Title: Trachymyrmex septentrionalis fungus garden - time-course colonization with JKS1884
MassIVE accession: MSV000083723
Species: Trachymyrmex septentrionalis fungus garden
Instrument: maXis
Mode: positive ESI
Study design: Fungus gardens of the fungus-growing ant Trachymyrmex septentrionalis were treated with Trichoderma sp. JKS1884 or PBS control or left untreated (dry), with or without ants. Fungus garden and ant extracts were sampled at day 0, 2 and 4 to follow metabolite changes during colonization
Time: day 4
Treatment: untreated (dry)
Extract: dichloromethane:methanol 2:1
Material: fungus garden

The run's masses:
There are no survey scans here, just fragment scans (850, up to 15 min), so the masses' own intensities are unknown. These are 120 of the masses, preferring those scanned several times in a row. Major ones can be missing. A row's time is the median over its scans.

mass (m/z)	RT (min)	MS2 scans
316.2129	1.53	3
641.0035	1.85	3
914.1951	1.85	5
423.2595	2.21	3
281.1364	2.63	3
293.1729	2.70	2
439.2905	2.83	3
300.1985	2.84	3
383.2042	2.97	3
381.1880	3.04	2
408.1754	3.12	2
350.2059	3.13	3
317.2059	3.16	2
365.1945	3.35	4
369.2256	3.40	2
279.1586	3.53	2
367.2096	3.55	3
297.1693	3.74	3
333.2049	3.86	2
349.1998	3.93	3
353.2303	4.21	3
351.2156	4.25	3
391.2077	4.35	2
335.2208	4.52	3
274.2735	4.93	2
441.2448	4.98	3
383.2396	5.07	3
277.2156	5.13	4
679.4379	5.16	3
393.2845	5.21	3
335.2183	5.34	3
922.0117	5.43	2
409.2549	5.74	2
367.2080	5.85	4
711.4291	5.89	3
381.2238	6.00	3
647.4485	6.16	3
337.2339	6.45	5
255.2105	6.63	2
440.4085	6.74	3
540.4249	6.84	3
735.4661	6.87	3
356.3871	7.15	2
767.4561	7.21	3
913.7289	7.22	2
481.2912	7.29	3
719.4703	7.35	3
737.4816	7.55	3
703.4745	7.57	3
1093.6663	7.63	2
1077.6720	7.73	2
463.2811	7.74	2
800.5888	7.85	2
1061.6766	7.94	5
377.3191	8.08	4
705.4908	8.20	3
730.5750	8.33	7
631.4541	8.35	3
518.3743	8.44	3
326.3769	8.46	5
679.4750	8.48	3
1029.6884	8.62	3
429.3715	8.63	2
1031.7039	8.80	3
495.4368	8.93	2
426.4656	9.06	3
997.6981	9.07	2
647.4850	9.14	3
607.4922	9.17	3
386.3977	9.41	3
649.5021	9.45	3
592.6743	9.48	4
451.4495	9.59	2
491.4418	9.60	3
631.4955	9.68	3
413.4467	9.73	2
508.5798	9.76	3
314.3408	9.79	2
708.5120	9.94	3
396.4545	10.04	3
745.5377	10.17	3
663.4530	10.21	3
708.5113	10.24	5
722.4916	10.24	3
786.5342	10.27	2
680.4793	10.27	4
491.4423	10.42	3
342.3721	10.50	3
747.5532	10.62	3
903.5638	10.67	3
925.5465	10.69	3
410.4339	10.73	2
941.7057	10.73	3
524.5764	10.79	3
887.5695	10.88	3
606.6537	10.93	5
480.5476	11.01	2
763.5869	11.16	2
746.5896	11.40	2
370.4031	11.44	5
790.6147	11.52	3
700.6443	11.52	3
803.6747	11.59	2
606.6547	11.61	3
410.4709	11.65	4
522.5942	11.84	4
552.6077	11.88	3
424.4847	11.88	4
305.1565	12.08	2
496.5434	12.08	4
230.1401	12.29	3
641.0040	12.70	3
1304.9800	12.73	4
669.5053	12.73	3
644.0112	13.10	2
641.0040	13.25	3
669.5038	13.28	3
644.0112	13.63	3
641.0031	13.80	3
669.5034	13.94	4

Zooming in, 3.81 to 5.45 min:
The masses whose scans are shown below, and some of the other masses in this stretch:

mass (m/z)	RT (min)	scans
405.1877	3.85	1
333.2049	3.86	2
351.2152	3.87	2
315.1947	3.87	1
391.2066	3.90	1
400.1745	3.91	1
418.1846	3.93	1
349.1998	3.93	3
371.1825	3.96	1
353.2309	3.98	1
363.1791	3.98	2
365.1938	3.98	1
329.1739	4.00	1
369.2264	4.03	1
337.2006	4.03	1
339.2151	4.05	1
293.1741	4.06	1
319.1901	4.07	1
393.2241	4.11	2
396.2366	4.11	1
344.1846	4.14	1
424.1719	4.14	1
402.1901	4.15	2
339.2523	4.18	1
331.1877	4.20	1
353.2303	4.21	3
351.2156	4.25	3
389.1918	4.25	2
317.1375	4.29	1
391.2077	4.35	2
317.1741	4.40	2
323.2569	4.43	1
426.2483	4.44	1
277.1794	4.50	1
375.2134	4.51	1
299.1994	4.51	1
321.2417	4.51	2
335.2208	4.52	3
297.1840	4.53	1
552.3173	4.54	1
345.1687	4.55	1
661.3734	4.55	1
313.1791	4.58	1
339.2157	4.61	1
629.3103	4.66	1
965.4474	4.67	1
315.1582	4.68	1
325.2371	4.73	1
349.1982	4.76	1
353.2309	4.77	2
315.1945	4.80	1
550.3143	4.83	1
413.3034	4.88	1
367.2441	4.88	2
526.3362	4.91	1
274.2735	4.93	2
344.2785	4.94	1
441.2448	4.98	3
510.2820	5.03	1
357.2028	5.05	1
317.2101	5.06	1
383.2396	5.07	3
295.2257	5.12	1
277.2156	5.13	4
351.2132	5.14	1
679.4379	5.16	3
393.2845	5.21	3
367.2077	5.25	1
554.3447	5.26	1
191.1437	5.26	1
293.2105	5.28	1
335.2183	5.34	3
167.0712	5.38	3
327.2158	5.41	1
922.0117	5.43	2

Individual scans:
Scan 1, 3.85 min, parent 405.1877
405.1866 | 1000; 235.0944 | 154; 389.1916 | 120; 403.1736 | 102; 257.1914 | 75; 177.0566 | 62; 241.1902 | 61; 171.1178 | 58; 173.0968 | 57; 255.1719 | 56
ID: By mass alone: 171.1178 C13H15+.

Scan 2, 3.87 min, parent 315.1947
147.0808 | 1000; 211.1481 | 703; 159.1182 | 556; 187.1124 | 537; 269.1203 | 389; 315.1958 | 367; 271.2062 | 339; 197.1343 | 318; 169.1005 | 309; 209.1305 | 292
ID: Composition C20H27O3+; not identified further.
Peak assignments:
m/z 315.1958 precursor
m/z 271.2062 C19H27O+ (loss of CO2)
m/z 211.1481 C16H19+
m/z 197.1343 C15H17+
m/z 187.1124 C13H15O+
m/z 159.1182 C12H15+
m/z 147.0808 C10H11O+
Chance of each structure:
CC(C)c1ccc2c(c1)C(=O)CC1C(C)(C(=O)O)CCCC21C as [M+H]+ 7%
12-Oxograndiflorenic acid, C=C1CC23CCC4C(C)(C(=O)O)CCCC4(C)C2=CC(=O)C1C3 as [M+H]+ 5%
CC(C)(O)c1ccc2c(c1)C(O)CC1C(C)(C(=O)O)CCCC21C as [M+H-H2O]+ 4%
something else 84%

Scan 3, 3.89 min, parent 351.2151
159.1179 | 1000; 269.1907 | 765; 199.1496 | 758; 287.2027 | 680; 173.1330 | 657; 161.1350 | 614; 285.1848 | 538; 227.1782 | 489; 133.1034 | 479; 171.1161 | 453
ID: Likely formula C20H30O5 ([M+H]+, ion C20H31O5+).
Peak assignments:
m/z 287.2027 C19H27O2+ (loss of CH2O2 + H2O)
m/z 285.1848 C19H25O2+
m/z 269.1907 C19H25O+
m/z 199.1496 C15H19+
m/z 173.1330 C13H17+
m/z 159.1179 C12H15+

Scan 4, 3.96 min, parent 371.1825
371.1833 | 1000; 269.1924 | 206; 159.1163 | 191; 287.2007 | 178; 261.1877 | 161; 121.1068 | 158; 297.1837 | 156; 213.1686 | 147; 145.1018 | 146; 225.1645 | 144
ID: Best ion formula, uncertain: C20H28NaO5+.
Peak assignments:
m/z 371.1833 precursor
m/z 297.1837 C18H26NaO2+ (loss of C2H2O3)
m/z 269.1924 C19H25O+
m/z 261.1877 C17H25O2+
m/z 225.1645 C17H21+
m/z 145.1018 C11H13+

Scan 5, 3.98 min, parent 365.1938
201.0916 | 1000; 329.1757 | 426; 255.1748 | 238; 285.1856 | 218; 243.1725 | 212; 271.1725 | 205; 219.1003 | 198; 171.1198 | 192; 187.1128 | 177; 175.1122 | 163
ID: Composition C20H29O6+; not identified further.
Peak assignments:
m/z 329.1757 C20H25O4+ (loss of 2 H2O)
m/z 285.1856 C19H25O2+ (loss of CH4O4)
m/z 271.1725 C18H23O2+ (loss of C2H6O4)
m/z 255.1748 C18H23O+
m/z 201.0916 C13H13O2+
m/z 187.1128 C13H15O+
m/z 175.1122 C12H15O+

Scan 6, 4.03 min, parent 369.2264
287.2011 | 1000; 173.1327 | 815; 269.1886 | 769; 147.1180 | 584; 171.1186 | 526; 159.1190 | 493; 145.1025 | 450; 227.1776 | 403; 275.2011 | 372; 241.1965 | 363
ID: Likely formula C20H32O6 ([M+H]+, ion C20H33O6+). This scan alone may not settle the call.
Peak assignments:
m/z 287.2011 C19H27O2+
m/z 275.2011 C18H27O2+ (loss of C2H6O4)
m/z 241.1965 C18H25+
m/z 173.1327 C13H17+
m/z 171.1186 C13H15+
m/z 147.1180 C11H15+
m/z 145.1025 C11H13+

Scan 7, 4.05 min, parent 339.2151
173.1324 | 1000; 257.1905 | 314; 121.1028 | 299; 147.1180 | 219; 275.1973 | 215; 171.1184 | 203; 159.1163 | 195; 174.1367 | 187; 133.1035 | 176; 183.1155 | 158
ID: Composition C19H31O5+; not identified further. Another ion of the same compound would help confirm this.
Peak assignments:
m/z 257.1905 C18H25O+
m/z 173.1324 C13H17+
m/z 171.1184 C13H15+
m/z 147.1180 C11H15+
m/z 121.1028 C9H13+

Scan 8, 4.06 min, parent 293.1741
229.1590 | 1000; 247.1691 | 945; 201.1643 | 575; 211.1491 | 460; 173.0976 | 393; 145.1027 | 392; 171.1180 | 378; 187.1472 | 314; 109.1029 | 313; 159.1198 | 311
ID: Likely formula C17H24O4 ([M+H]+, ion C17H25O4+).
Peak assignments:
m/z 247.1691 C16H23O2+ (loss of CH2O2)
m/z 229.1590 C16H21O+ (loss of CH2O2 + H2O)
m/z 211.1491 C16H19+
m/z 201.1643 C15H21+ (loss of C2H4O4)
m/z 173.0976 C12H13O+
m/z 171.1180 C13H15+
m/z 145.1027 C11H13+
Chance of each structure for C17H24O4 [M+H]+:
Aquilarabietic acid K, CC1(C(=O)O)CCCC2(C)C3CCC(=O)CC3C(=O)CC12 37%
CC1(C(=O)O)CCCC2(C)C3CCC(=O)C(O)=C3CCC12 6%
CC1(C(=O)O)CCCC2(C)C1CCC13OC1C(=O)CCC23 4%
something else 53%

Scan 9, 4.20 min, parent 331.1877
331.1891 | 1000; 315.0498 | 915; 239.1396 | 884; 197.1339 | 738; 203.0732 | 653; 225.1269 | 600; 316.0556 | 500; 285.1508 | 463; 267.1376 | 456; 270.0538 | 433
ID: Not annotated.

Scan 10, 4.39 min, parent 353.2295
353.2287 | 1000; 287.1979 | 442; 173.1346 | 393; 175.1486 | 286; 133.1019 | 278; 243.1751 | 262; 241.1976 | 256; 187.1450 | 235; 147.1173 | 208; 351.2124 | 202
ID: By mass alone: 147.1173 C11H15+, 133.1019 C10H13+.

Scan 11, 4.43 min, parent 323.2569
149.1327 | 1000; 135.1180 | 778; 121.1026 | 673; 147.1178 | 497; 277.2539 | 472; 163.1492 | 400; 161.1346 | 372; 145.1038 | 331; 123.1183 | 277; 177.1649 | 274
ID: Composition C20H35O3+; not identified further.
Peak assignments:
m/z 277.2539 C19H33O+ (loss of CH2O2)
m/z 177.1649 C13H21+
m/z 163.1492 C12H19+
m/z 149.1327 C11H17+
m/z 147.1178 C11H15+
m/z 135.1180 C10H15+
m/z 123.1183 C9H15+
m/z 121.1026 C9H13+

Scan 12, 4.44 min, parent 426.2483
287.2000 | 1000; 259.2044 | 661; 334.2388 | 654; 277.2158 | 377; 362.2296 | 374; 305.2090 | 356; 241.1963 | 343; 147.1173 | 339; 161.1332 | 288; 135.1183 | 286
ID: Likely formula C22H35NO7 ([M+H]+, ion C22H36NO7+).

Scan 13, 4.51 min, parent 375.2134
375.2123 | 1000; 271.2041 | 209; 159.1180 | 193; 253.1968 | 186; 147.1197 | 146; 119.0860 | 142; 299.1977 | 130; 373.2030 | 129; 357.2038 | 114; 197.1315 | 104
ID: Losses from the precursor: H2O to 357.2038. By mass alone: 159.1180 C12H15+, 119.0860 C9H11+.

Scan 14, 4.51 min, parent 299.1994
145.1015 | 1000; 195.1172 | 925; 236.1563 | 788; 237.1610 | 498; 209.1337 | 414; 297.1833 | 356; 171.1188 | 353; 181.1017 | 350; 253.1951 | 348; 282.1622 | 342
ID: Composition C20H27O2+; not identified further.
Peak assignments:
m/z 253.1951 C19H25+ (loss of CH2O2)
m/z 236.1563 C18H20+•
m/z 209.1337 C16H17+ (loss of C4H10O2)
m/z 195.1172 C15H15+
m/z 181.1017 C14H13+
m/z 171.1188 C13H15+
m/z 145.1015 C11H13+

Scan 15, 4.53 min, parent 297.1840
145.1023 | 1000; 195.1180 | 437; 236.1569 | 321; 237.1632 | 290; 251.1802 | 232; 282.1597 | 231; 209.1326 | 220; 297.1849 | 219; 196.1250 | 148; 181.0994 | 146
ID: Composition C20H25O2+; not identified further.
Peak assignments:
m/z 297.1849 precursor
m/z 251.1802 C19H23+ (loss of CH2O2)
m/z 236.1569 C18H20+•
m/z 209.1326 C16H17+ (loss of C4H8O2)
m/z 196.1250 C15H16+•
m/z 195.1180 C15H15+
m/z 145.1023 C11H13+

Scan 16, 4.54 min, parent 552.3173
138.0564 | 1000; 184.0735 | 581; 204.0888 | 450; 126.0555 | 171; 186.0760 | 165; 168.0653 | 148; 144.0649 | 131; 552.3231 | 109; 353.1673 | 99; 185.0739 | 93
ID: By mass alone: 138.0564 C7H8NO2+.

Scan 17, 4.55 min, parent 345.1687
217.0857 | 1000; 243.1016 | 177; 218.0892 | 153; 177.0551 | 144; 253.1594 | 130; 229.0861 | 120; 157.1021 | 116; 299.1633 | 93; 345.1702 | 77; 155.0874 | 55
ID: Likely formula C20H24O5 ([M+H]+, ion C20H25O5+). Class: Prenol lipids.
Peak assignments:
m/z 345.1702 precursor
m/z 253.1594 C18H21O+ (loss of C2H4O4)
m/z 243.1016 C15H15O3+
m/z 229.0861 C14H13O3+
m/z 217.0857 C13H13O3+
m/z 177.0551 C10H9O3+
m/z 157.1021 C12H13+
m/z 155.0874 C12H11+
Chance of each structure for C20H24O5 [M+H]+:
CC(C(=O)O)c1ccc2c(c1)C(=O)CC1C(C)(C(=O)O)CCCC21C (in silico) 19%
CC1(C(=O)O)CCCC2(C)C3=C(CCC12)C(=O)C1=C(CC3)C(=O)OC1 5%
something else 76%

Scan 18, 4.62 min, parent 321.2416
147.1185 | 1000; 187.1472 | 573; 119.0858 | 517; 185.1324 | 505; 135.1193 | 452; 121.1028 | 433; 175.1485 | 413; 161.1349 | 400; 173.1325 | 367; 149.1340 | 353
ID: Composition C20H33O3+; not identified further.

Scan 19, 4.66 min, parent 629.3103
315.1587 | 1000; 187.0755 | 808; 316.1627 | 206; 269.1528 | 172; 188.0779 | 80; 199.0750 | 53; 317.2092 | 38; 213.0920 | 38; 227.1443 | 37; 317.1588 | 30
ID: Composition C38H45O8+; not identified further.
Peak assignments:
m/z 315.1587 C19H23O4+
m/z 199.0750 C13H11O2+
m/z 187.0755 C12H11O2+

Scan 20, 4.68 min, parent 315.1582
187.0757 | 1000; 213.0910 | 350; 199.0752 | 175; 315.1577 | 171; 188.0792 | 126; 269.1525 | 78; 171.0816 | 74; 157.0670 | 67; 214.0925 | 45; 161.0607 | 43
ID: Tentatively CC(=O)c1ccc2c(c1)C(=O)CC1C(C)(C(=O)O)CCCC21C (C19H22O4, [M+H]+).
Peak assignments:
m/z 315.1577 precursor
m/z 213.0910 C14H13O2+
m/z 199.0752 C13H11O2+
m/z 187.0757 C12H11O2+
m/z 171.0816 C12H11O+
m/z 161.0607 C10H9O2+
Chance of each structure for C19H22O4 [M+H]+:
CC(=O)c1ccc2c(c1)C(=O)CC1C(C)(C(=O)O)CCCC21C 60%
something else 40%

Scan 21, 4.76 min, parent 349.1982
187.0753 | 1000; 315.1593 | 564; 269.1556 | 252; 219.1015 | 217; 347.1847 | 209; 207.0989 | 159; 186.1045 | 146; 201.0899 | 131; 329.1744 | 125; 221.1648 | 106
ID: Best ion formula, uncertain: C20H29O5+. This spectrum alone may not be enough to confirm it.
Peak assignments:
m/z 315.1593 C19H23O4+
m/z 269.1556 C18H21O2+
m/z 219.1015 C13H15O3+
m/z 187.0753 C12H11O2+
m/z 186.1045 C13H14O+•

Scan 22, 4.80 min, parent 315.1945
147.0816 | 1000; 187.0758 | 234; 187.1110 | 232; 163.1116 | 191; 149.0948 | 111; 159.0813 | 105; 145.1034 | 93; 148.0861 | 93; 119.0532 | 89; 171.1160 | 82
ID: Likely formula C20H26O3 ([M+H]+, ion C20H27O3+).
Peak assignments:
m/z 187.0758 C12H11O2+
m/z 163.1116 C11H15O+
m/z 159.0813 C11H11O+
m/z 147.0816 C10H11O+

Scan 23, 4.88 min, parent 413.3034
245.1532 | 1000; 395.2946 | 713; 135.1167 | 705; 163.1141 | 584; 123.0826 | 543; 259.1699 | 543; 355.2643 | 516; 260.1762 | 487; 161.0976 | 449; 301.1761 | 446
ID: Composition C27H41O3+; not identified further. This scan alone may not settle the call.

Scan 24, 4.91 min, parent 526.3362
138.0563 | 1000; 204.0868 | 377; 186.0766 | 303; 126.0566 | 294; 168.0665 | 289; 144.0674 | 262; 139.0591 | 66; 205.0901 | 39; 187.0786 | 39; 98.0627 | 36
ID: Composition C28H48NO8+; not identified further. Class: Organooxygen compounds.
Peak assignments:
m/z 204.0868 C8H14NO5+
m/z 186.0766 C8H12NO4+
m/z 168.0665 C8H10NO3+
m/z 144.0674 C6H10NO3+
m/z 138.0563 C7H8NO2+
m/z 126.0566 C6H8NO2+

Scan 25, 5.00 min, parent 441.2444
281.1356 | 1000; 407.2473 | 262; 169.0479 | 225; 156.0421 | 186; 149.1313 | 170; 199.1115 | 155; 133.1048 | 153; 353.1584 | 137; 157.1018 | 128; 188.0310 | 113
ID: By mass alone: 157.1018 C12H13+.

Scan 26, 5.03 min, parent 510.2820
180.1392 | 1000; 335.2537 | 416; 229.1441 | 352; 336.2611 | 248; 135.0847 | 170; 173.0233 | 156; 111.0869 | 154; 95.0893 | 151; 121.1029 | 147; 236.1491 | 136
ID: By mass alone: 121.1029 C9H13+.

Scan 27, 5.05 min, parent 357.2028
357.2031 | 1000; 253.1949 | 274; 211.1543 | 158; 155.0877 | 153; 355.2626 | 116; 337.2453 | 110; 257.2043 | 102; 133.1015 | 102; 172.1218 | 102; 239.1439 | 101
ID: Likely formula C20H30O4 ([M+Na]+, ion C20H30NaO4+).

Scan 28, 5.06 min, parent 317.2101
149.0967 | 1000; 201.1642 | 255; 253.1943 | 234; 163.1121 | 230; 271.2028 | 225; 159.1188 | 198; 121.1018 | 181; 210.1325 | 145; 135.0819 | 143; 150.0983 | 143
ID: Likely formula C20H28O3 ([M+H]+, ion C20H29O3+). This scan alone may not settle the call.
Peak assignments:
m/z 201.1642 C15H21+
m/z 163.1121 C11H15O+
m/z 149.0967 C10H13O+
m/z 135.0819 C9H11O+
m/z 121.1018 C9H13+
Chance of each structure for C20H28O3 [M+H]+:
CC(C)c1ccc2c(c1)C(O)CC1C(C)(C(=O)O)CCCC21C 7%
CC(C)C1=CCC2C(=CCC3C(C)(C(=O)O)CCCC23C)C1=O 5%
Spongia-13(16),14-dien-19-oic acid, CC1(C(=O)O)CCCC2(C)C1CCC1(C)c3cocc3CCC12 5%
CC1=CC23CCC4C(C)(C(=O)O)CCCC4(C)C2CC1C(=O)C3 4%
C=CC1(C)CC2CCC3C(C)(C(=O)O)CCCC3(C)C2=CC1=O 3%
something else 76%

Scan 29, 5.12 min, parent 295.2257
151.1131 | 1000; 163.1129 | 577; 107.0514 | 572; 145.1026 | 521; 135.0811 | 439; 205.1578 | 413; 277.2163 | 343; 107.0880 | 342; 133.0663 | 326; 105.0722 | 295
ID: Composition C18H31O3+; not identified further.
Peak assignments:
m/z 277.2163 C18H29O2+ (loss of H2O)
m/z 163.1129 C11H15O+
m/z 151.1131 C10H15O+
m/z 145.1026 C11H13+
m/z 135.0811 C9H11O+
m/z 133.0663 C9H9O+

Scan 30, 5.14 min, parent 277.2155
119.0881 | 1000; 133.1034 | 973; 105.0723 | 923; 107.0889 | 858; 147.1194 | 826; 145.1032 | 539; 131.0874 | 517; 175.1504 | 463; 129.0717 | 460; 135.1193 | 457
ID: Composition C18H29O2+; not identified further. This scan alone may not settle the call. Much of the strong signal is not assigned to this ion.

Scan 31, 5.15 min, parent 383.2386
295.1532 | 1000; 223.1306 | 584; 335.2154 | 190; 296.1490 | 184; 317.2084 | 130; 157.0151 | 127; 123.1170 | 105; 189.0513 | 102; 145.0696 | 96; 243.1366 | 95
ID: By mass alone: 123.1170 C9H15+.

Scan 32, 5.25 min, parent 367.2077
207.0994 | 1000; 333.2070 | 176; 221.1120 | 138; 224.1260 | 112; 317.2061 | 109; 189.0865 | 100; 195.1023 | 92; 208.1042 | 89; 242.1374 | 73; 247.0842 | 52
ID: Best ion formula, uncertain: C18H32NaO6+.
Peak assignments:
m/z 207.0994 C10H16NaO3+
m/z 195.1023 C11H15O3+

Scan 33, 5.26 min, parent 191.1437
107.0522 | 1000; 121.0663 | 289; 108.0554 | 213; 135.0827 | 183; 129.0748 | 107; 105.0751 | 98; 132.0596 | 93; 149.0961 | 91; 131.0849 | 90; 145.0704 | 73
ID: Composition C13H19O+; not identified further. This scan alone may not settle the call. Much of the strong signal is not assigned to this ion.

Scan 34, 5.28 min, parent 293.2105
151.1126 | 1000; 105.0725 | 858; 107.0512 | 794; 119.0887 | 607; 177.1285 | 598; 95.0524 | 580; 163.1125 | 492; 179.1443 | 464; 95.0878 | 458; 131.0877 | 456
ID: Composition C18H29O3+; not identified further.
Peak assignments:
m/z 179.1443 C12H19O+
m/z 177.1285 C12H17O+
m/z 163.1125 C11H15O+
m/z 151.1126 C10H15O+

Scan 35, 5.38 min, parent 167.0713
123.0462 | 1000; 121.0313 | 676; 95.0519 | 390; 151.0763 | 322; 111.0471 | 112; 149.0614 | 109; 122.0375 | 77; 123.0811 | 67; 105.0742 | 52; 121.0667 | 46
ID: Best ion formula, uncertain: C9H11O3+. Much of the strong signal is not assigned to this ion.

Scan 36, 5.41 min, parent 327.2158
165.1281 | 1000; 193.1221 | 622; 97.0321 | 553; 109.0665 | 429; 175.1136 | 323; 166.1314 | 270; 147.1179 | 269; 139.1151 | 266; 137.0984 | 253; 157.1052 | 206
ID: Best ion formula, uncertain: C18H31O5+. This scan alone may not settle the call. Much of the strong signal is not assigned to this ion.

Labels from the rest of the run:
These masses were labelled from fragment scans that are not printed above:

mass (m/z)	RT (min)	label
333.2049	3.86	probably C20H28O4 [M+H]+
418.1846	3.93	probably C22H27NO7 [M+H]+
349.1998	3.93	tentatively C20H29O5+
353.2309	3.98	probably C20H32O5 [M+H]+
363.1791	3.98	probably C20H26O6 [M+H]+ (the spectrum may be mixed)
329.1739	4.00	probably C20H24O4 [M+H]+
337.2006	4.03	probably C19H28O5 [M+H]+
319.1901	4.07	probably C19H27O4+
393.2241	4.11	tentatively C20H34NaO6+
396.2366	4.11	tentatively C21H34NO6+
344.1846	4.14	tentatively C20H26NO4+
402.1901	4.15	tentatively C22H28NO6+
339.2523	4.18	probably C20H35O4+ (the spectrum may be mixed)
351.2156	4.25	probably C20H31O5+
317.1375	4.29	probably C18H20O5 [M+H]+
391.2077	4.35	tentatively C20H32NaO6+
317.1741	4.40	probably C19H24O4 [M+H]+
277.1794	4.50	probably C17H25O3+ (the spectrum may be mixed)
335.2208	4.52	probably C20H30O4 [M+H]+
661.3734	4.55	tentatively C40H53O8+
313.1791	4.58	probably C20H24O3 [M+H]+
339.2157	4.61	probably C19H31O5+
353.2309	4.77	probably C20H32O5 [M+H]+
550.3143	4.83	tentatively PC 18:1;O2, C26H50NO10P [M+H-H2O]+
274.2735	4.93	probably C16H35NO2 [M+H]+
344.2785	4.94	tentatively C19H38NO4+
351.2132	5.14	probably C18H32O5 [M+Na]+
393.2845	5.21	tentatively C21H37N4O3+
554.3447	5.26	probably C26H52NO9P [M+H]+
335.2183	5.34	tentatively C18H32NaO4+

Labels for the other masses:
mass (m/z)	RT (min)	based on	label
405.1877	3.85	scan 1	unlabelled
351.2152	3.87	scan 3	probably C20H30O5 [M+H]+
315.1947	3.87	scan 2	C20H27O3+
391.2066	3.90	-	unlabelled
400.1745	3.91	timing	probably [M+H-H2O]+ of the molecule that gives 418.1846 (C22H27NO7)
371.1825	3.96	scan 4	tentatively C20H28NaO5+
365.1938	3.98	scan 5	C20H29O6+
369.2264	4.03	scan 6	probably C20H32O6 [M+H]+
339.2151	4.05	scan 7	probably C19H31O5+
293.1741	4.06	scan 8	probably C17H24O4 [M+H]+
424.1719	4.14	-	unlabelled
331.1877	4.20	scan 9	unlabelled
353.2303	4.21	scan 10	unlabelled
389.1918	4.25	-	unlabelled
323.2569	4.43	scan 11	C20H35O3+
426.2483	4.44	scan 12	probably C22H35NO7 [M+H]+
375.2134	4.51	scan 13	unlabelled
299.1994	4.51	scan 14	C20H27O2+
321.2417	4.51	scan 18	probably C20H33O3+
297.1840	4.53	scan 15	C20H25O2+
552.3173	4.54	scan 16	unlabelled
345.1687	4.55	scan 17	probably C20H24O5 [M+H]+
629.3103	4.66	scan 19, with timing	probably [2M+H]+ of the molecule that gives 315.1582 (tentatively CC(=O)c1ccc2c(c1)C(=O)CC1C(C)(C(=O)O)CCCC21C)
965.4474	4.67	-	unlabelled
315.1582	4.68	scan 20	tentatively CC(=O)c1ccc2c(c1)C(=O)CC1C(C)(C(=O)O)CCCC21C, C19H22O4 [M+H]+
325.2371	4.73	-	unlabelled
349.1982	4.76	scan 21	tentatively C20H29O5+
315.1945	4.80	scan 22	probably C20H26O3 [M+H]+
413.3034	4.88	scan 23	probably C27H41O3+
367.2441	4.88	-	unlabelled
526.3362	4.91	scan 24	C28H48NO8+
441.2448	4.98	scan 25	unlabelled
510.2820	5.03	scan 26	unlabelled
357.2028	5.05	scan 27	probably C20H30O4 [M+Na]+
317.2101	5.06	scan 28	probably C20H28O3 [M+H]+
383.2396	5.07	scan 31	unlabelled
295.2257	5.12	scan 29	C18H31O3+
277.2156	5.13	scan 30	probably C18H29O2+ (the spectrum may be mixed)
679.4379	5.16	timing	probably [2M+Na]+ of the molecule that gives 351.2132 (C18H32O5)
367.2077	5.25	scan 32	tentatively C18H32NaO6+
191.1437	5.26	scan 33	probably C13H19O+ (the spectrum may be mixed)
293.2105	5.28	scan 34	C18H29O3+
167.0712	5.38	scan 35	tentatively C9H11O3+ (the spectrum may be mixed)
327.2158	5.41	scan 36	tentatively C18H31O5+ (the spectrum may be mixed)
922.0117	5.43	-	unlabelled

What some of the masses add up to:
- At 3.93 min, 2 masses probably come from one molecule, C22H27NO7: 418.1846 [M+H]+ and 400.1745 [M+H-H2O]+.
- At 4.68 min, 2 masses probably come from one molecule, tentatively CC(=O)c1ccc2c(c1)C(=O)CC1C(C)(C(=O)O)CCCC21C (C19H22O4): 315.1582 [M+H]+ and 629.3103 [2M+H]+.
- At 5.14 min, 2 masses probably come from one molecule, C18H32O5: 351.2132 [M+Na]+ and 679.4379 [2M+Na]+.